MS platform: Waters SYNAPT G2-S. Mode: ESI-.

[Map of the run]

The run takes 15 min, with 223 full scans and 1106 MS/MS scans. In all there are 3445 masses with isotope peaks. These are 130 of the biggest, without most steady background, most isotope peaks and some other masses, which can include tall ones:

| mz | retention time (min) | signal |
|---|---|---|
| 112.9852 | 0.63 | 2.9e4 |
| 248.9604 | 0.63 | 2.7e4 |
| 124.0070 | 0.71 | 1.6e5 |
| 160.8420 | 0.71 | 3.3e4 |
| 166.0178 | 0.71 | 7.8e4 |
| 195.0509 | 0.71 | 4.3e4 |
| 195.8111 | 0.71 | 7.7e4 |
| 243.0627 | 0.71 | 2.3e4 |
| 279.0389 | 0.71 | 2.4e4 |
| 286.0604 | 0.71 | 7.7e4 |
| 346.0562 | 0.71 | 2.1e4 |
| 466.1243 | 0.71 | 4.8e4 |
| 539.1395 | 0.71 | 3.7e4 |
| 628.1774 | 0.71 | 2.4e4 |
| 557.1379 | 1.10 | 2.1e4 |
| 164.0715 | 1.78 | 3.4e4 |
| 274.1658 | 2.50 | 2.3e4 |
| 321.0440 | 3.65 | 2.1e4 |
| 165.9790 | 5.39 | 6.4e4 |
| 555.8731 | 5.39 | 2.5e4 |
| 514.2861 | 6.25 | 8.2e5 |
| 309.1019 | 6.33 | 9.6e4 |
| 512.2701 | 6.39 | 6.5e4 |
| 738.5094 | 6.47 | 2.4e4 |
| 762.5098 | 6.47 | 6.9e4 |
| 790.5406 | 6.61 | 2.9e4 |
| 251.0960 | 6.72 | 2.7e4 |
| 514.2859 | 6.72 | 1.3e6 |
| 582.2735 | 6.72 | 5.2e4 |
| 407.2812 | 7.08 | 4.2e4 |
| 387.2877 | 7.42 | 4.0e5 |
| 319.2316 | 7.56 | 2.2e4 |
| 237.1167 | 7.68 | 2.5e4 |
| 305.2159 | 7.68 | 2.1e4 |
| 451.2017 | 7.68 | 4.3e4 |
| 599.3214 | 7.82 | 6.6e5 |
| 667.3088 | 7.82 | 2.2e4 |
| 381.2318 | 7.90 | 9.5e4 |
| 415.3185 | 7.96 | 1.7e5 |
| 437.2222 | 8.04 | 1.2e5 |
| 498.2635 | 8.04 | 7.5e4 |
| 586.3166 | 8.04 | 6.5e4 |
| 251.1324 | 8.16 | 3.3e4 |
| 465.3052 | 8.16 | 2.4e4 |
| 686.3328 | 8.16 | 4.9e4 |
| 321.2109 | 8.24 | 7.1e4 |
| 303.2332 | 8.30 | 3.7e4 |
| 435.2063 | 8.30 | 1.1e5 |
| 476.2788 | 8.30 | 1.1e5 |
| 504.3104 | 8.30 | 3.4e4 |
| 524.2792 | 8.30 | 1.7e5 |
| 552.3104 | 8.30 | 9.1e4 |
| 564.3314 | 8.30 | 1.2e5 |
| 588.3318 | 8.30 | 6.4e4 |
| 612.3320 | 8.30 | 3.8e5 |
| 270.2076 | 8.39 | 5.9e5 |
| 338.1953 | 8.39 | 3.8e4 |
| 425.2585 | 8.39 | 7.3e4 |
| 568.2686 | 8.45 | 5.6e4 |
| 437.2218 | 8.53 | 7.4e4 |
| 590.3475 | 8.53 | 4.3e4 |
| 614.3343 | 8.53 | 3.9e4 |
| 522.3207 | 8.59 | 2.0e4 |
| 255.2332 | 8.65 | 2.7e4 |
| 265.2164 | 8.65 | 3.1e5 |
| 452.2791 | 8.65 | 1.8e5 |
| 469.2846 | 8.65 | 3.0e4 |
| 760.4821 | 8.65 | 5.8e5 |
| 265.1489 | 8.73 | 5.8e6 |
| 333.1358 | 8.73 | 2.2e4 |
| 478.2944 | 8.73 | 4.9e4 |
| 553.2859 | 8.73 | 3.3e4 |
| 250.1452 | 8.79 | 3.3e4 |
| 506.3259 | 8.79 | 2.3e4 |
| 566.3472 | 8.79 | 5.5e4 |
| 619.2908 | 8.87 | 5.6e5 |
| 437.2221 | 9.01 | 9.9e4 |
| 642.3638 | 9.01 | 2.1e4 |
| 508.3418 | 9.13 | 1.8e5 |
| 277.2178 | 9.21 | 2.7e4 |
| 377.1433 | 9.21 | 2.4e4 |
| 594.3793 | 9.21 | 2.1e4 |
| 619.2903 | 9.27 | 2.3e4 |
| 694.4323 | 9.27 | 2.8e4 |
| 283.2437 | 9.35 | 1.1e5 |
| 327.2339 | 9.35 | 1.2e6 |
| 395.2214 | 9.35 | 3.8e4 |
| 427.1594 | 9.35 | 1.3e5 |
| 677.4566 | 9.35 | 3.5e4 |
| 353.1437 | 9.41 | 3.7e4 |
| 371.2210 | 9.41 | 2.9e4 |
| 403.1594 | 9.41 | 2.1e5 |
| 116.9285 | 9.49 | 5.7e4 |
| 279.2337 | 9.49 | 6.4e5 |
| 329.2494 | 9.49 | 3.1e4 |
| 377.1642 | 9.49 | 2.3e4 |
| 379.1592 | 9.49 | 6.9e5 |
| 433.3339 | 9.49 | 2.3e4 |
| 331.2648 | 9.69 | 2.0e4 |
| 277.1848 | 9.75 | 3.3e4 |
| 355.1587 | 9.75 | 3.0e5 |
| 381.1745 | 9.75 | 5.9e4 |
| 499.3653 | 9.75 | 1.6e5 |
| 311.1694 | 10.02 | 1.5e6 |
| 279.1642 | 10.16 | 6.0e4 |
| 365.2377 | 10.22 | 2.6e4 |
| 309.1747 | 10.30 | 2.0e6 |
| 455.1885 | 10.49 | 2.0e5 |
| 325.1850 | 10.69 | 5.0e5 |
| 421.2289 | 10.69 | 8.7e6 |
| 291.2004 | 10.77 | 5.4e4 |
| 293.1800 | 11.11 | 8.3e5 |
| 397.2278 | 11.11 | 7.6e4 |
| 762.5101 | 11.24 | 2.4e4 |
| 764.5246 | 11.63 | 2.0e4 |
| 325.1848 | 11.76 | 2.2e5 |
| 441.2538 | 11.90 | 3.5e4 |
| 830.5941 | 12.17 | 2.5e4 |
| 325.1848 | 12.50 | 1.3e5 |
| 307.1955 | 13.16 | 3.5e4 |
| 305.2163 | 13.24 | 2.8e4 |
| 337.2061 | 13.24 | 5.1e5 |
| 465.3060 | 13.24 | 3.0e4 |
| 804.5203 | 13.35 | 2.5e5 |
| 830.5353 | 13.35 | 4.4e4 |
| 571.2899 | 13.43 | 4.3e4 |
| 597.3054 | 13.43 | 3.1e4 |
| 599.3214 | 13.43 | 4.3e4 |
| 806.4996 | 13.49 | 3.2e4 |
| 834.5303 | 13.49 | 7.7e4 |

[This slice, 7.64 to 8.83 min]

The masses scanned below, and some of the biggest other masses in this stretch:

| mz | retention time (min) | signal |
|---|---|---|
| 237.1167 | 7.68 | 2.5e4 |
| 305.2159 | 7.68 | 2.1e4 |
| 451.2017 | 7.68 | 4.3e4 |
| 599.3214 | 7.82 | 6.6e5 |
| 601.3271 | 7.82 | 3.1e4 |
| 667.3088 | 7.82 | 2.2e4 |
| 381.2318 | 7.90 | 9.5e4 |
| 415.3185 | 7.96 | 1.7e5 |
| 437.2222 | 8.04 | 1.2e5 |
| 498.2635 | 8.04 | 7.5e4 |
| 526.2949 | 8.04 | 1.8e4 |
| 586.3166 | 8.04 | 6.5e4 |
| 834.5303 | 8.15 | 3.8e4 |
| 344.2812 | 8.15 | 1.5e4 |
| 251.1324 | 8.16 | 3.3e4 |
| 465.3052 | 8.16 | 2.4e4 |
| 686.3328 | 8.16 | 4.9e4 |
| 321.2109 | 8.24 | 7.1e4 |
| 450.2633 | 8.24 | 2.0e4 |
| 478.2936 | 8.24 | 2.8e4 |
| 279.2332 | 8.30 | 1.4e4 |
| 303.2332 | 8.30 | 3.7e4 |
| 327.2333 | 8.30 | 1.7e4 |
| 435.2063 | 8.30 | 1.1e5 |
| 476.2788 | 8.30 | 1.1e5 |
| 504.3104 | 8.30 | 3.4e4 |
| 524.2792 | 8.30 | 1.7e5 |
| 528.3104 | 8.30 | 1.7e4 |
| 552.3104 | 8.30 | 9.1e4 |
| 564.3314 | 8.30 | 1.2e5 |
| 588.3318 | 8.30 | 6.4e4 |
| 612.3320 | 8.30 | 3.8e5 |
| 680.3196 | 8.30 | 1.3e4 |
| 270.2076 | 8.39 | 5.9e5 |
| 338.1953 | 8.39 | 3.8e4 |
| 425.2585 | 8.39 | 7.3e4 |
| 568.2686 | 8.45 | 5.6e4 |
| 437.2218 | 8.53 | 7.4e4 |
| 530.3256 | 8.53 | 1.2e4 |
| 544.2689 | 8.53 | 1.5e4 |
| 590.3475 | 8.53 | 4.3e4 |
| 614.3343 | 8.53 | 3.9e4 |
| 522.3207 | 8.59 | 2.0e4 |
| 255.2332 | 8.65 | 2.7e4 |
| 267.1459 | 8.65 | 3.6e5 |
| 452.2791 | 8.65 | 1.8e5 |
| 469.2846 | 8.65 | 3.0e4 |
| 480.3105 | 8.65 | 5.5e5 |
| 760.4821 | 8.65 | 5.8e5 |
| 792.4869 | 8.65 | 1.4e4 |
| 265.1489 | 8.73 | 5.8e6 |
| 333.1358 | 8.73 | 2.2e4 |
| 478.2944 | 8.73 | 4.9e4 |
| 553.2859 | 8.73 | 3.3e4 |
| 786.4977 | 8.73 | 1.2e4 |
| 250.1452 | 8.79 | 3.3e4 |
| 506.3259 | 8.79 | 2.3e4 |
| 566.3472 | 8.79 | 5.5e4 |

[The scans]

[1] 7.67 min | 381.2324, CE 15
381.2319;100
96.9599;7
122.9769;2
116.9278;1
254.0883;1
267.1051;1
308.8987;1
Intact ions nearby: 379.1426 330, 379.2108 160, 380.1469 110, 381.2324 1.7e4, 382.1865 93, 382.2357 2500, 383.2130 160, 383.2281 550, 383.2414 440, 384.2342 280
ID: Tentative composition C18H37O6S-. (p = 0.72).
Fragment ions: 96.9599 = HO4S-; 122.9769 = C2H3O4S-; 381.2319 = precursor

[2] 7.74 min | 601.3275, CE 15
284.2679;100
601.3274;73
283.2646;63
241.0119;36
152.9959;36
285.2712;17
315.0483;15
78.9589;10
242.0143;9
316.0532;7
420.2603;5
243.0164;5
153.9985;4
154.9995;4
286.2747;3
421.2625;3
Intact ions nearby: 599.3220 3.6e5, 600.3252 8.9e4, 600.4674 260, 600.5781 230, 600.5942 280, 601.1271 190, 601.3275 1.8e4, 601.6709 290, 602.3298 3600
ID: Tentative composition C27H52O12P-. The selected precursor is its M+2 isotope peak. (p = 0.86)

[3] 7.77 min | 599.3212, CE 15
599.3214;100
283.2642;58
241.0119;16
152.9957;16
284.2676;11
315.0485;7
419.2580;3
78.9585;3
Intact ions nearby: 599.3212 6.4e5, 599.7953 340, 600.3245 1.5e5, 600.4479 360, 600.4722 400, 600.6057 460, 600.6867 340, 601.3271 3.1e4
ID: LPI 18:0, C27H53O12P, [M-H]-; lysophosphatidylinositol by its class-specific fragments.
Fragment ions: 78.9585 = O3P-; 152.9957 = C3H6O5P-; 241.0119 = C6H10O8P-; 283.2642 = C18H35O2-; 315.0485 = C9H16O10P-; 419.2580 = C21H40O6P-; 599.3214 = precursor

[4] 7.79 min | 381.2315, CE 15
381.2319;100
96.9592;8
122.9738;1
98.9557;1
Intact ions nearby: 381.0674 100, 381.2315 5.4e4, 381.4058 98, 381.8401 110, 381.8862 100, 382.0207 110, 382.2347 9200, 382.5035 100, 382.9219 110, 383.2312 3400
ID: [M-H]- of C18H38O6S; a weak lead is 2-(2-tetradecoxyethoxy)ethyl hydrogen sulfate, CCCCCCCCCCCCCCOCCOCCOS(=O)(=O)O or something close to it. (p = 0.54). Likely class: Organic sulfuric acids and derivatives. This scan alone may not settle the call.
Fragment ions: 96.9592 = HO4S-; 381.2319 = precursor

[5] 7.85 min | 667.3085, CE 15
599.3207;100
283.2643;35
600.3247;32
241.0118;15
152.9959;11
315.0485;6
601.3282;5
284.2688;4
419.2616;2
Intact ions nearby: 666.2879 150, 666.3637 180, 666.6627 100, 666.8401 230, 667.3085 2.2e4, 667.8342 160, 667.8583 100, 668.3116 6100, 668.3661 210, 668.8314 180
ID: Appears at about the same time as scan 3, and together they fit one molecule, C27H53O12P, as [M-H]- there and [M-H+HCOONa]- here. Probably LPI 18:0, C27H53O12P, as [M-H+HCOONa]-. Another ion of the same compound would help confirm this. (p = 0.79).
Fragment ions: 283.2643 = C18H35O2-

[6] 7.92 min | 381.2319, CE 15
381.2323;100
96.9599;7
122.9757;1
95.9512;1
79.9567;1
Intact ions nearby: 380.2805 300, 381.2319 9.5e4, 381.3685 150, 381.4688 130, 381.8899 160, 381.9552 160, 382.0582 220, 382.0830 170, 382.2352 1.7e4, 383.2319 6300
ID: [M-H]- of C18H38O6S; a weak lead is 2-(2-tetradecoxyethoxy)ethyl hydrogen sulfate, CCCCCCCCCCCCCCOCCOCCOS(=O)(=O)O or something close to it. (p = 0.59). Likely class: Organic sulfuric acids and derivatives.
Fragment ions: 96.9599 = HO4S-; 122.9757 = C2H3O4S-; 381.2323 = precursor

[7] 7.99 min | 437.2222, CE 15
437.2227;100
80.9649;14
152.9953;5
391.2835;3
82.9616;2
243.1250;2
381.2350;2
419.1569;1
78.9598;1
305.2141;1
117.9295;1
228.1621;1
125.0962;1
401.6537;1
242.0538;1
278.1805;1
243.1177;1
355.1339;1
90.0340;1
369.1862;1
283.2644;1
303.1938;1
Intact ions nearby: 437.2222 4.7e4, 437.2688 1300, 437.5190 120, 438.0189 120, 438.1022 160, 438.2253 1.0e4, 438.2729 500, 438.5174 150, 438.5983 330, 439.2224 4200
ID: Tentative composition C20H37O8S-. (p = 0.53).
Fragment ions: 80.9649 = HO3S-; 243.1250 = C12H19O5-; 283.2644 = C18H35O2-; 437.2227 = precursor

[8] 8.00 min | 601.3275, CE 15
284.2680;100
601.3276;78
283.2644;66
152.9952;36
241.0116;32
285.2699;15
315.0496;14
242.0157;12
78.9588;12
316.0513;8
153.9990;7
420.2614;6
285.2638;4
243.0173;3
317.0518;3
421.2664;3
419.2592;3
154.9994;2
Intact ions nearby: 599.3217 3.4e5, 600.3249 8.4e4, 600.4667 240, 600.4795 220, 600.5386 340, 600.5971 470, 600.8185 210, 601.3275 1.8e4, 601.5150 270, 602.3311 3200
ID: Tentative composition C27H52O12P-. (p = 0.86) Likely class: Glycerophospholipids. The selected precursor is its M+2 isotope peak.

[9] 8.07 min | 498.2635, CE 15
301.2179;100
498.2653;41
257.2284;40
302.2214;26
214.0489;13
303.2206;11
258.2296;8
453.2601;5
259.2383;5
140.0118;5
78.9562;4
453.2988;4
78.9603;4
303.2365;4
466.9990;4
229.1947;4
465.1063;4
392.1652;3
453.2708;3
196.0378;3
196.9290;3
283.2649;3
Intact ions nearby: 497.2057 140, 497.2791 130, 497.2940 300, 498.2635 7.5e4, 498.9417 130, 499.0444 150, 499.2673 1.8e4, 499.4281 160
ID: Lipid: LPE 20:5 (C25H42NO7P, [M-H]-).
Fragment ions: 140.0118 = C2H7NO4P-; 214.0489 = C5H13NO6P-; 257.2284 = C19H29-; 301.2179 = C20H29O2-; 498.2653 = precursor

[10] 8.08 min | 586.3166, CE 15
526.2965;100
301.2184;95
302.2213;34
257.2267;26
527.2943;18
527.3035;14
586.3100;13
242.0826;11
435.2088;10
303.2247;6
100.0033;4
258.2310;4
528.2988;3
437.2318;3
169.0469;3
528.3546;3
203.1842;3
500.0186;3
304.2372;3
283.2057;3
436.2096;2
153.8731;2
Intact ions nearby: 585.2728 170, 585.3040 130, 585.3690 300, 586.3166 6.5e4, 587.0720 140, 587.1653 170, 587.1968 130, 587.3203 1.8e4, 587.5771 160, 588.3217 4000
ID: Fragments are those of a lysophosphatidylcholine. Mass fits LPC 20:5, C28H48NO7P, as [M+HCOO]-.
Fragment ions: 242.0826 = C14H12NO3-; 257.2267 = C19H29-; 301.2184 = C20H29O2-; 526.2965 = C27H45NO7P- loss of C2H4O2; 527.3035 = C27H46NO7P-•; 586.3100 = precursor

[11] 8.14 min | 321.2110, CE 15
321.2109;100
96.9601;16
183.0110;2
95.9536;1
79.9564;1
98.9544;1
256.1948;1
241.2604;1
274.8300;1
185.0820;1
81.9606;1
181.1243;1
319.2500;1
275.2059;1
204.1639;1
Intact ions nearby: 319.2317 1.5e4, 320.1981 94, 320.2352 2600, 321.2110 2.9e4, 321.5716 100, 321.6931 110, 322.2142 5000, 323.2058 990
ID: Tentative composition C16H33O4S-. Another ion of the same compound would help confirm this. (p = 0.61).
Fragment ions: 96.9601 = HO4S-; 321.2109 = precursor

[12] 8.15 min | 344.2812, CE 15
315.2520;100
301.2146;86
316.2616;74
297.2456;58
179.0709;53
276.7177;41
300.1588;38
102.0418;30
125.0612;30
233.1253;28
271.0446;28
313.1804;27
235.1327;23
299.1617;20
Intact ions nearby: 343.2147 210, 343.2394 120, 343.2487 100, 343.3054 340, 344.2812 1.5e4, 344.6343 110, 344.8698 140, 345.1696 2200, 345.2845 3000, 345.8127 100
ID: The ion is C19H38NO4-. Some main peaks are unassigned, so the spectrum may be mixed.

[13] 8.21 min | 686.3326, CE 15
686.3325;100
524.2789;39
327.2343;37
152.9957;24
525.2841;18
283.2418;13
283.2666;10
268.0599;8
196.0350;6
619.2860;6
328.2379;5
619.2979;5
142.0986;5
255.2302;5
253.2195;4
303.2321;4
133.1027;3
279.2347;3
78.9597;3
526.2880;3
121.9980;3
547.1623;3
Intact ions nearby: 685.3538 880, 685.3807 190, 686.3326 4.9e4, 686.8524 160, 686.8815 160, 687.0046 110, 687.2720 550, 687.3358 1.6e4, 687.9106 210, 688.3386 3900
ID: Neutral losses: C6H10O5 to 524.2789. No confident formula. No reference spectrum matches.

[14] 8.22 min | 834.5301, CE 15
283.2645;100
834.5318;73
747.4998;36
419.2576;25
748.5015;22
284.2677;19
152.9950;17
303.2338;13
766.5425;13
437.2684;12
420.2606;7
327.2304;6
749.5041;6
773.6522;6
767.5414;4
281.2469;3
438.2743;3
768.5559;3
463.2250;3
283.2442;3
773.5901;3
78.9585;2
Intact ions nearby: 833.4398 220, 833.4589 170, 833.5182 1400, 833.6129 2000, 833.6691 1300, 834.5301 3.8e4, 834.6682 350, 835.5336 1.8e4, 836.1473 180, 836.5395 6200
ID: Lipid PS 40:6 (C46H78NO10P, [M-H]-); chains and positions are not fixed. (p = 0.94).
Fragment ions: 152.9950 = C3H6O5P-; 283.2645 = C18H35O2-; 303.2338 = C20H31O2-; 327.2304 = C15H36O5P-; 419.2576 = C21H40O6P-; 747.4998 = C43H72O8P- loss of C3H5NO2; 834.5318 = precursor

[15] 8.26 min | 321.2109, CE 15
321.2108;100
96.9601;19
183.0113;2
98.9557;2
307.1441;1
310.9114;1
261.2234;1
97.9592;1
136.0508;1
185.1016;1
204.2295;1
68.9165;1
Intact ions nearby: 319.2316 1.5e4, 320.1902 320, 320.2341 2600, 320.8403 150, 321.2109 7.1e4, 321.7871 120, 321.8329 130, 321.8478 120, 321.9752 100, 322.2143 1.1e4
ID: Tentative composition C16H33O4S-. Another ion of the same compound would help confirm this. (p = 0.66).
Fragment ions: 96.9601 = HO4S-; 321.2108 = precursor

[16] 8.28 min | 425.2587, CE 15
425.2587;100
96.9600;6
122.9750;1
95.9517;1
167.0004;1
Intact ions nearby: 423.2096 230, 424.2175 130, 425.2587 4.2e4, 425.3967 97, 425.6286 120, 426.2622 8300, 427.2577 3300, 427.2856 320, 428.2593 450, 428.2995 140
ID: Ion C20H41O7S-, likely [M-H]- of C20H42O7S; structure open. (p = 0.72). Likely class: Organic sulfuric acids and derivatives.
Chance of each structure for C20H42O7S [M-H]-: 2-[2-(2-tetradecoxyethoxy)ethoxy]ethyl hydrogen sulfate, CCCCCCCCCCCCCCOCCOCCOCCOS(=O)(=O)O: 0.47; [2-(2-hydroxyethoxy)-3-octoxydecyl] hydrogen sulfate, CCCCCCCCOC(CCCCCCC)C(COS(=O)(=O)O)OCCO: 0.15; 1,1,1-triethoxytetradecan-2-yl hydrogen sulfate, CCCCCCCCCCCCC(OS(=O)(=O)O)C(OCC)(OCC)OCC: 0.04; 1-[2-(2-dodecoxyethoxy)ethoxy]butan-2-yl hydrogen sulfate, CCCCCCCCCCCCOCCOCCOCC(CC)OS(=O)(=O)O: 0.03; other: 0.31
Fragment ions: 96.9600 = HO4S-; 122.9750 = C2H3O4S-; 425.2587 = precursor

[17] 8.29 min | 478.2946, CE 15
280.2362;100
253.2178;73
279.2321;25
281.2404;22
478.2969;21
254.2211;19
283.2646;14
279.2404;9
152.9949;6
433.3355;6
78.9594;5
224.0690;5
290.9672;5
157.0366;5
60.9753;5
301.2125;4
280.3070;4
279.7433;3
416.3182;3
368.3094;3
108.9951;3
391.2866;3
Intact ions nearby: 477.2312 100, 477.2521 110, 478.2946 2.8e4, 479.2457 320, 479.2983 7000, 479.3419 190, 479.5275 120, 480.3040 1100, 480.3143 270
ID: The ion is C23H45NO7P-. This scan alone may not settle the call.

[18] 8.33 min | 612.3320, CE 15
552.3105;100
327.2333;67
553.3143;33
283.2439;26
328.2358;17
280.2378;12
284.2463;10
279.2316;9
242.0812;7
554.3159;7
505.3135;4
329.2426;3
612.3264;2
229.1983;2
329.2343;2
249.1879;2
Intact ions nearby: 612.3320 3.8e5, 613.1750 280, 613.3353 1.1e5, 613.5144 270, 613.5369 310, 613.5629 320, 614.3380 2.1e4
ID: Fragments are those of a lysophosphatidylcholine. Mass fits LPC 22:6, C30H50NO7P, as [M+HCOO]-.
Fragment ions: 283.2439 = C21H31-; 327.2333 = C22H31O2-; 552.3105 = C29H47NO7P- loss of C2H4O2; 612.3264 = precursor

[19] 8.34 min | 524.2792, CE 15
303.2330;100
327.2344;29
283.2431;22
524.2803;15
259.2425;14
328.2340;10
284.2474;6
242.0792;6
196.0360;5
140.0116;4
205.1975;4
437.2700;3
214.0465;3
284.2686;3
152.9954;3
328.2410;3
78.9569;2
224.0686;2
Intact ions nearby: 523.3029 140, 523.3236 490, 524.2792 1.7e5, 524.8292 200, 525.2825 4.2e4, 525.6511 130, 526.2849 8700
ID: lysophosphatidylethanolamine; LPE 22:6; C27H44NO7P; [M-H]-.
Fragment ions: 242.0792 = C7H17NO6P-; 259.2425 = C19H31-; 283.2431 = C21H31-; 303.2330 = C20H31O2-; 327.2344 = C22H31O2-; 524.2803 = precursor

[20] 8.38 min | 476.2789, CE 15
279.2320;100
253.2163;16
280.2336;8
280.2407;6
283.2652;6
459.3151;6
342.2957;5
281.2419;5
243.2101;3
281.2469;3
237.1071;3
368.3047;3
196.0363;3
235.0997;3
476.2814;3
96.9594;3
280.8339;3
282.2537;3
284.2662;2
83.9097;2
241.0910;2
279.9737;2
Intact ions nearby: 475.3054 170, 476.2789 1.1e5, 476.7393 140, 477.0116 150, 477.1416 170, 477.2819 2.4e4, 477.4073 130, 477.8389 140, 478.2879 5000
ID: The ion is C23H43NO7P-.

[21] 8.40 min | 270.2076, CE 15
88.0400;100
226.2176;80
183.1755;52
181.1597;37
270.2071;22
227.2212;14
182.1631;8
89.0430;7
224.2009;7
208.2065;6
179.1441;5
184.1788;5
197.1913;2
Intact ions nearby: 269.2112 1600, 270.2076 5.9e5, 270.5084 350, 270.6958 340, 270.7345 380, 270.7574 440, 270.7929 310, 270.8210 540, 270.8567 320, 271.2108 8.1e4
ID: The ion is C15H28NO3-. (p = 1.00).
Fragment ions: 88.0400 = C3H6NO2-; 179.1441 = C12H19O- loss of C3H9NO2; 181.1597 = C12H21O- loss of C3H7NO2; 183.1755 = C12H23O- loss of C3H5NO2; 208.2065 = C14H26N- loss of CH2O3; 226.2176 = C14H28NO- loss of CO2; 270.2071 = precursor

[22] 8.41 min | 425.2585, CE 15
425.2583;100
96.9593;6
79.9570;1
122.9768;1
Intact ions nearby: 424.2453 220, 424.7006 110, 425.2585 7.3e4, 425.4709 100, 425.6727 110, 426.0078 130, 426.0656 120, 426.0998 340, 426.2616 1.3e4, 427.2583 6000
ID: Tentative composition C20H41O7S-. This scan alone may not settle the call. (p = 0.88).
Chance of each structure for C20H42O7S [M-H]-: 2-[2-(2-tetradecoxyethoxy)ethoxy]ethyl hydrogen sulfate, CCCCCCCCCCCCCCOCCOCCOCCOS(=O)(=O)O: 0.38; [2-(2-hydroxyethoxy)-3-octoxydecyl] hydrogen sulfate, CCCCCCCCOC(CCCCCCC)C(COS(=O)(=O)O)OCCO: 0.12; 1,1,1-triethoxytetradecan-2-yl hydrogen sulfate, CCCCCCCCCCCCC(OS(=O)(=O)O)C(OCC)(OCC)OCC: 0.03; 1-[2-(2-dodecoxyethoxy)ethoxy]butan-2-yl hydrogen sulfate, CCCCCCCCCCCCOCCOCCOCC(CC)OS(=O)(=O)O: 0.03; other: 0.44
Fragment ions: 96.9593 = HO4S-; 122.9768 = C2H3O4S-; 425.2583 = precursor

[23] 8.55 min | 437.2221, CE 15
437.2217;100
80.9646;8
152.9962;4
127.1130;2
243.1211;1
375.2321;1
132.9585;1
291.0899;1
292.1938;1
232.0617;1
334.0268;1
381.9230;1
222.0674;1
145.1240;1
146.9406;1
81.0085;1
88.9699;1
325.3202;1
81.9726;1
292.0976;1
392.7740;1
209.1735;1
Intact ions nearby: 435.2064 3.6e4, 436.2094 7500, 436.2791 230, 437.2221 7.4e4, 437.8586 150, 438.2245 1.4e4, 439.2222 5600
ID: No confident formula. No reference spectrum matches.

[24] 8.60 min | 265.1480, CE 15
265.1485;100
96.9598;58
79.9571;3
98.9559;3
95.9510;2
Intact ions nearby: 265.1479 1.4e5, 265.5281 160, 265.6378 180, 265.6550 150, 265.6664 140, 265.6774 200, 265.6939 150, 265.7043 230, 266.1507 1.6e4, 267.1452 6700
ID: Likely Dodecyl sulfate, CCCCCCCCCCCCOS(=O)(=O)O or a close isomer (C12H26O4S, [M-H]-). (p = 0.80).
Fragment ions: 96.9598 = HO4S-; 265.1485 = precursor

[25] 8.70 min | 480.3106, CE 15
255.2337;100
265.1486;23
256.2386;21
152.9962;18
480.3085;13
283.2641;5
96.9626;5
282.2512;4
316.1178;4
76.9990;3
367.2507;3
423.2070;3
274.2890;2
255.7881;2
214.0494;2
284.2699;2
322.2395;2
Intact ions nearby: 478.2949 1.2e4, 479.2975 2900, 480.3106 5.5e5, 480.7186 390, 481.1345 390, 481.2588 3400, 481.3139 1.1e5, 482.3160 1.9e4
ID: Tentative composition C23H47NO7P-. (p = 0.58). Likely class: Glycerophospholipids.
Chance of each structure for C23H48NO7P [M-H]-: CCCCCCCCCCCCCCCC(=O)OCC(O)COP(=O)(O)OCCN(C)C: 0.22; CCCCCCCCCCCCCCCC(=O)OC(COCC)COP(=O)(O)OCCN: 0.12; CCCCCCCCCCCCCCCC(=O)OCC(CO)OP(=O)(O)OCCN(C)C: 0.04; CCCCCCCCCCCCCCCCCC(=O)OCC(CO)OP(=O)(O)OCCN: 0.03; other: 0.59
Fragment ions: 152.9962 = C3H6O5P-; 255.2337 = C16H31O2-; 283.2641 = C18H35O2-; 480.3085 = precursor

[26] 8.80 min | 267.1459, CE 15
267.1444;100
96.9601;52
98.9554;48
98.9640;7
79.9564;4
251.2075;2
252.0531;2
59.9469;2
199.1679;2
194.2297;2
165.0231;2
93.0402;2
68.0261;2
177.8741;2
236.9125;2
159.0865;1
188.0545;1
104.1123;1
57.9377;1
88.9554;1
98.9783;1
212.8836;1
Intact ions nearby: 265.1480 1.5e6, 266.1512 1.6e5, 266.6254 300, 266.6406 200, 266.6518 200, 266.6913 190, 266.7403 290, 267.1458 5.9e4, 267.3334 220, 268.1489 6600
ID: Likely inorganic or metal-containing ion. (p = 0.80)

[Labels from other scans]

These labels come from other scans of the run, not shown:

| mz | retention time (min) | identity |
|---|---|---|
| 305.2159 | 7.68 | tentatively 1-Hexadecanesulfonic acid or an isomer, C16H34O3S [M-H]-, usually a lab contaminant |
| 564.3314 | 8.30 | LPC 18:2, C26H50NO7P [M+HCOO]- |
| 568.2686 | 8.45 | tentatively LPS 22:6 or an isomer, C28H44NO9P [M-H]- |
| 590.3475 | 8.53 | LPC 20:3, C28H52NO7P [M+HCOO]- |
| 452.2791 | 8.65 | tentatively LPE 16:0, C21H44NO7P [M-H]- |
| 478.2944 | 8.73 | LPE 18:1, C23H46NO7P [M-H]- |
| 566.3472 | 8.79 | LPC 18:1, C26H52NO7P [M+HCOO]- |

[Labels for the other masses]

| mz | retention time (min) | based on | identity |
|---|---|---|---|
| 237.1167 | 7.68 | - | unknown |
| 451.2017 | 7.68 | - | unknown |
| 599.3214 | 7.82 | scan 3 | LPI 18:0, C27H53O12P [M-H]- |
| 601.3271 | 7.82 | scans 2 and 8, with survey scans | probably an isotope peak of 599.3214 |
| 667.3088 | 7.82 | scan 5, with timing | probably [M-H+HCOONa]- of the molecule that gives 599.3214 (LPI 18:0) |
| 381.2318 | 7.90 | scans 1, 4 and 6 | tentatively 2-(2-tetradecoxyethoxy)ethyl hydrogen sulfate or an isomer, C18H38O6S [M-H]-, usually a lab contaminant |
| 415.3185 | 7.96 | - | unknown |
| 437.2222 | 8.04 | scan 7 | tentatively C20H37O8S- |
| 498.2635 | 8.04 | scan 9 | LPE 20:5, C25H42NO7P [M-H]- |
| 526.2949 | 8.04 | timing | probably an in-source fragment of the molecule that gives 586.3166 (LPC 20:5) |
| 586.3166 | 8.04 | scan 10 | LPC 20:5, C28H48NO7P [M+HCOO]- |
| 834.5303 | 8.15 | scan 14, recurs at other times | PS 40:6, C46H78NO10P [M-H]- (perhaps background, or a peak's tail) |
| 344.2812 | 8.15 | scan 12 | probably C19H38NO4- (the spectrum may be mixed) |
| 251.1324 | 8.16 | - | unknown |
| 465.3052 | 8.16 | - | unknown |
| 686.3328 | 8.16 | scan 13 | unknown |
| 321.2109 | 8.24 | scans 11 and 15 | tentatively C16H33O4S- |
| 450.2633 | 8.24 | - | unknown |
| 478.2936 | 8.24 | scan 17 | probably C23H45NO7P- |
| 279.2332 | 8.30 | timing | probably an in-source fragment of the molecule that gives 478.2936 (C23H45NO7P-) |
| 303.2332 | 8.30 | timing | probably an in-source fragment of the molecule that gives 524.2792 (LPE 22:6) |
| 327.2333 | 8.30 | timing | probably an in-source fragment of the molecule that gives 612.3320 (LPC 22:6) |
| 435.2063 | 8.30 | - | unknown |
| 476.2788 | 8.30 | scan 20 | probably C23H43NO7P- |
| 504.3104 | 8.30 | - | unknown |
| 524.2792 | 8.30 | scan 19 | LPE 22:6, C27H44NO7P [M-H]- |
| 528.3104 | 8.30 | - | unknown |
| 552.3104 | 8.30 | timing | probably an in-source fragment of the molecule that gives 612.3320 (LPC 22:6) |
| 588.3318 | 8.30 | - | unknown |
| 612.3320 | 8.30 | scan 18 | LPC 22:6, C30H50NO7P [M+HCOO]- |
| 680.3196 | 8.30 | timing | probably [M+HCOO+HCOONa]- of the molecule that gives 612.3320 (LPC 22:6) |
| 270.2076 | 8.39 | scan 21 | C15H28NO3- |
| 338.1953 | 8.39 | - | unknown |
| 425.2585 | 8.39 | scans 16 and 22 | probably C20H42O7S [M-H]- |
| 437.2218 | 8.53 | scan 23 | unknown |
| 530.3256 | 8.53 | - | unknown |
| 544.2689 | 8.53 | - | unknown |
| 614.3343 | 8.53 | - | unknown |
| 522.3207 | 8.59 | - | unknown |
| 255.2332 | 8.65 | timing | probably an in-source fragment of the molecule that gives 480.3105 (tentatively C23H47NO7P-) |
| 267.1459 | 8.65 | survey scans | probably an isotope peak of 265.1489 |
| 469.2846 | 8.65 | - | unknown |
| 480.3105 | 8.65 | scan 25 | tentatively C23H47NO7P- |
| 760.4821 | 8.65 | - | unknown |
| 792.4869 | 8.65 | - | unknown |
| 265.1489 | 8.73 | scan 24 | likely Dodecyl sulfate or an isomer, C12H26O4S [M-H]-, usually a lab contaminant |
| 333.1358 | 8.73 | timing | probably [M-H+HCOONa]- of the molecule that gives 265.1489 (likely Dodecyl sulfate or an isomer), usually a lab contaminant |
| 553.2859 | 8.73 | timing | probably [2M+Na-2H]- of the molecule that gives 265.1489 (likely Dodecyl sulfate or an isomer), usually a lab contaminant |
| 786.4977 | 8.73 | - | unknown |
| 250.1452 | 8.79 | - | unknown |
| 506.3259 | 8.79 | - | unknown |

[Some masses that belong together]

- At 7.82 min, 2 masses probably come from one molecule, LPI 18:0 (C27H53O12P): 599.3214 [M-H]- and 667.3088 [M-H+HCOONa]-.
- At 8.04 min, 2 masses probably come from one molecule, LPC 20:5 (C28H48NO7P): 586.3166 [M+HCOO]- and 526.2949 fragment.
- At 8.30 min, 4 masses probably come from one molecule, LPC 22:6 (C30H50NO7P): 612.3320 [M+HCOO]-, 680.3196 [M+HCOO+HCOONa]-, 327.2333 fragment and 552.3104 fragment.
- At 8.30 min, 2 masses probably come from one molecule, LPE 22:6 (C27H44NO7P): 524.2792 [M-H]- and 303.2332 fragment.
- At 8.73 min, 3 masses probably come from one molecule, likely Dodecyl sulfate or an isomer (C12H26O4S), usually a lab contaminant: 265.1489 [M-H]-, 333.1358 [M-H+HCOONa]- and 553.2859 [2M+Na-2H]-.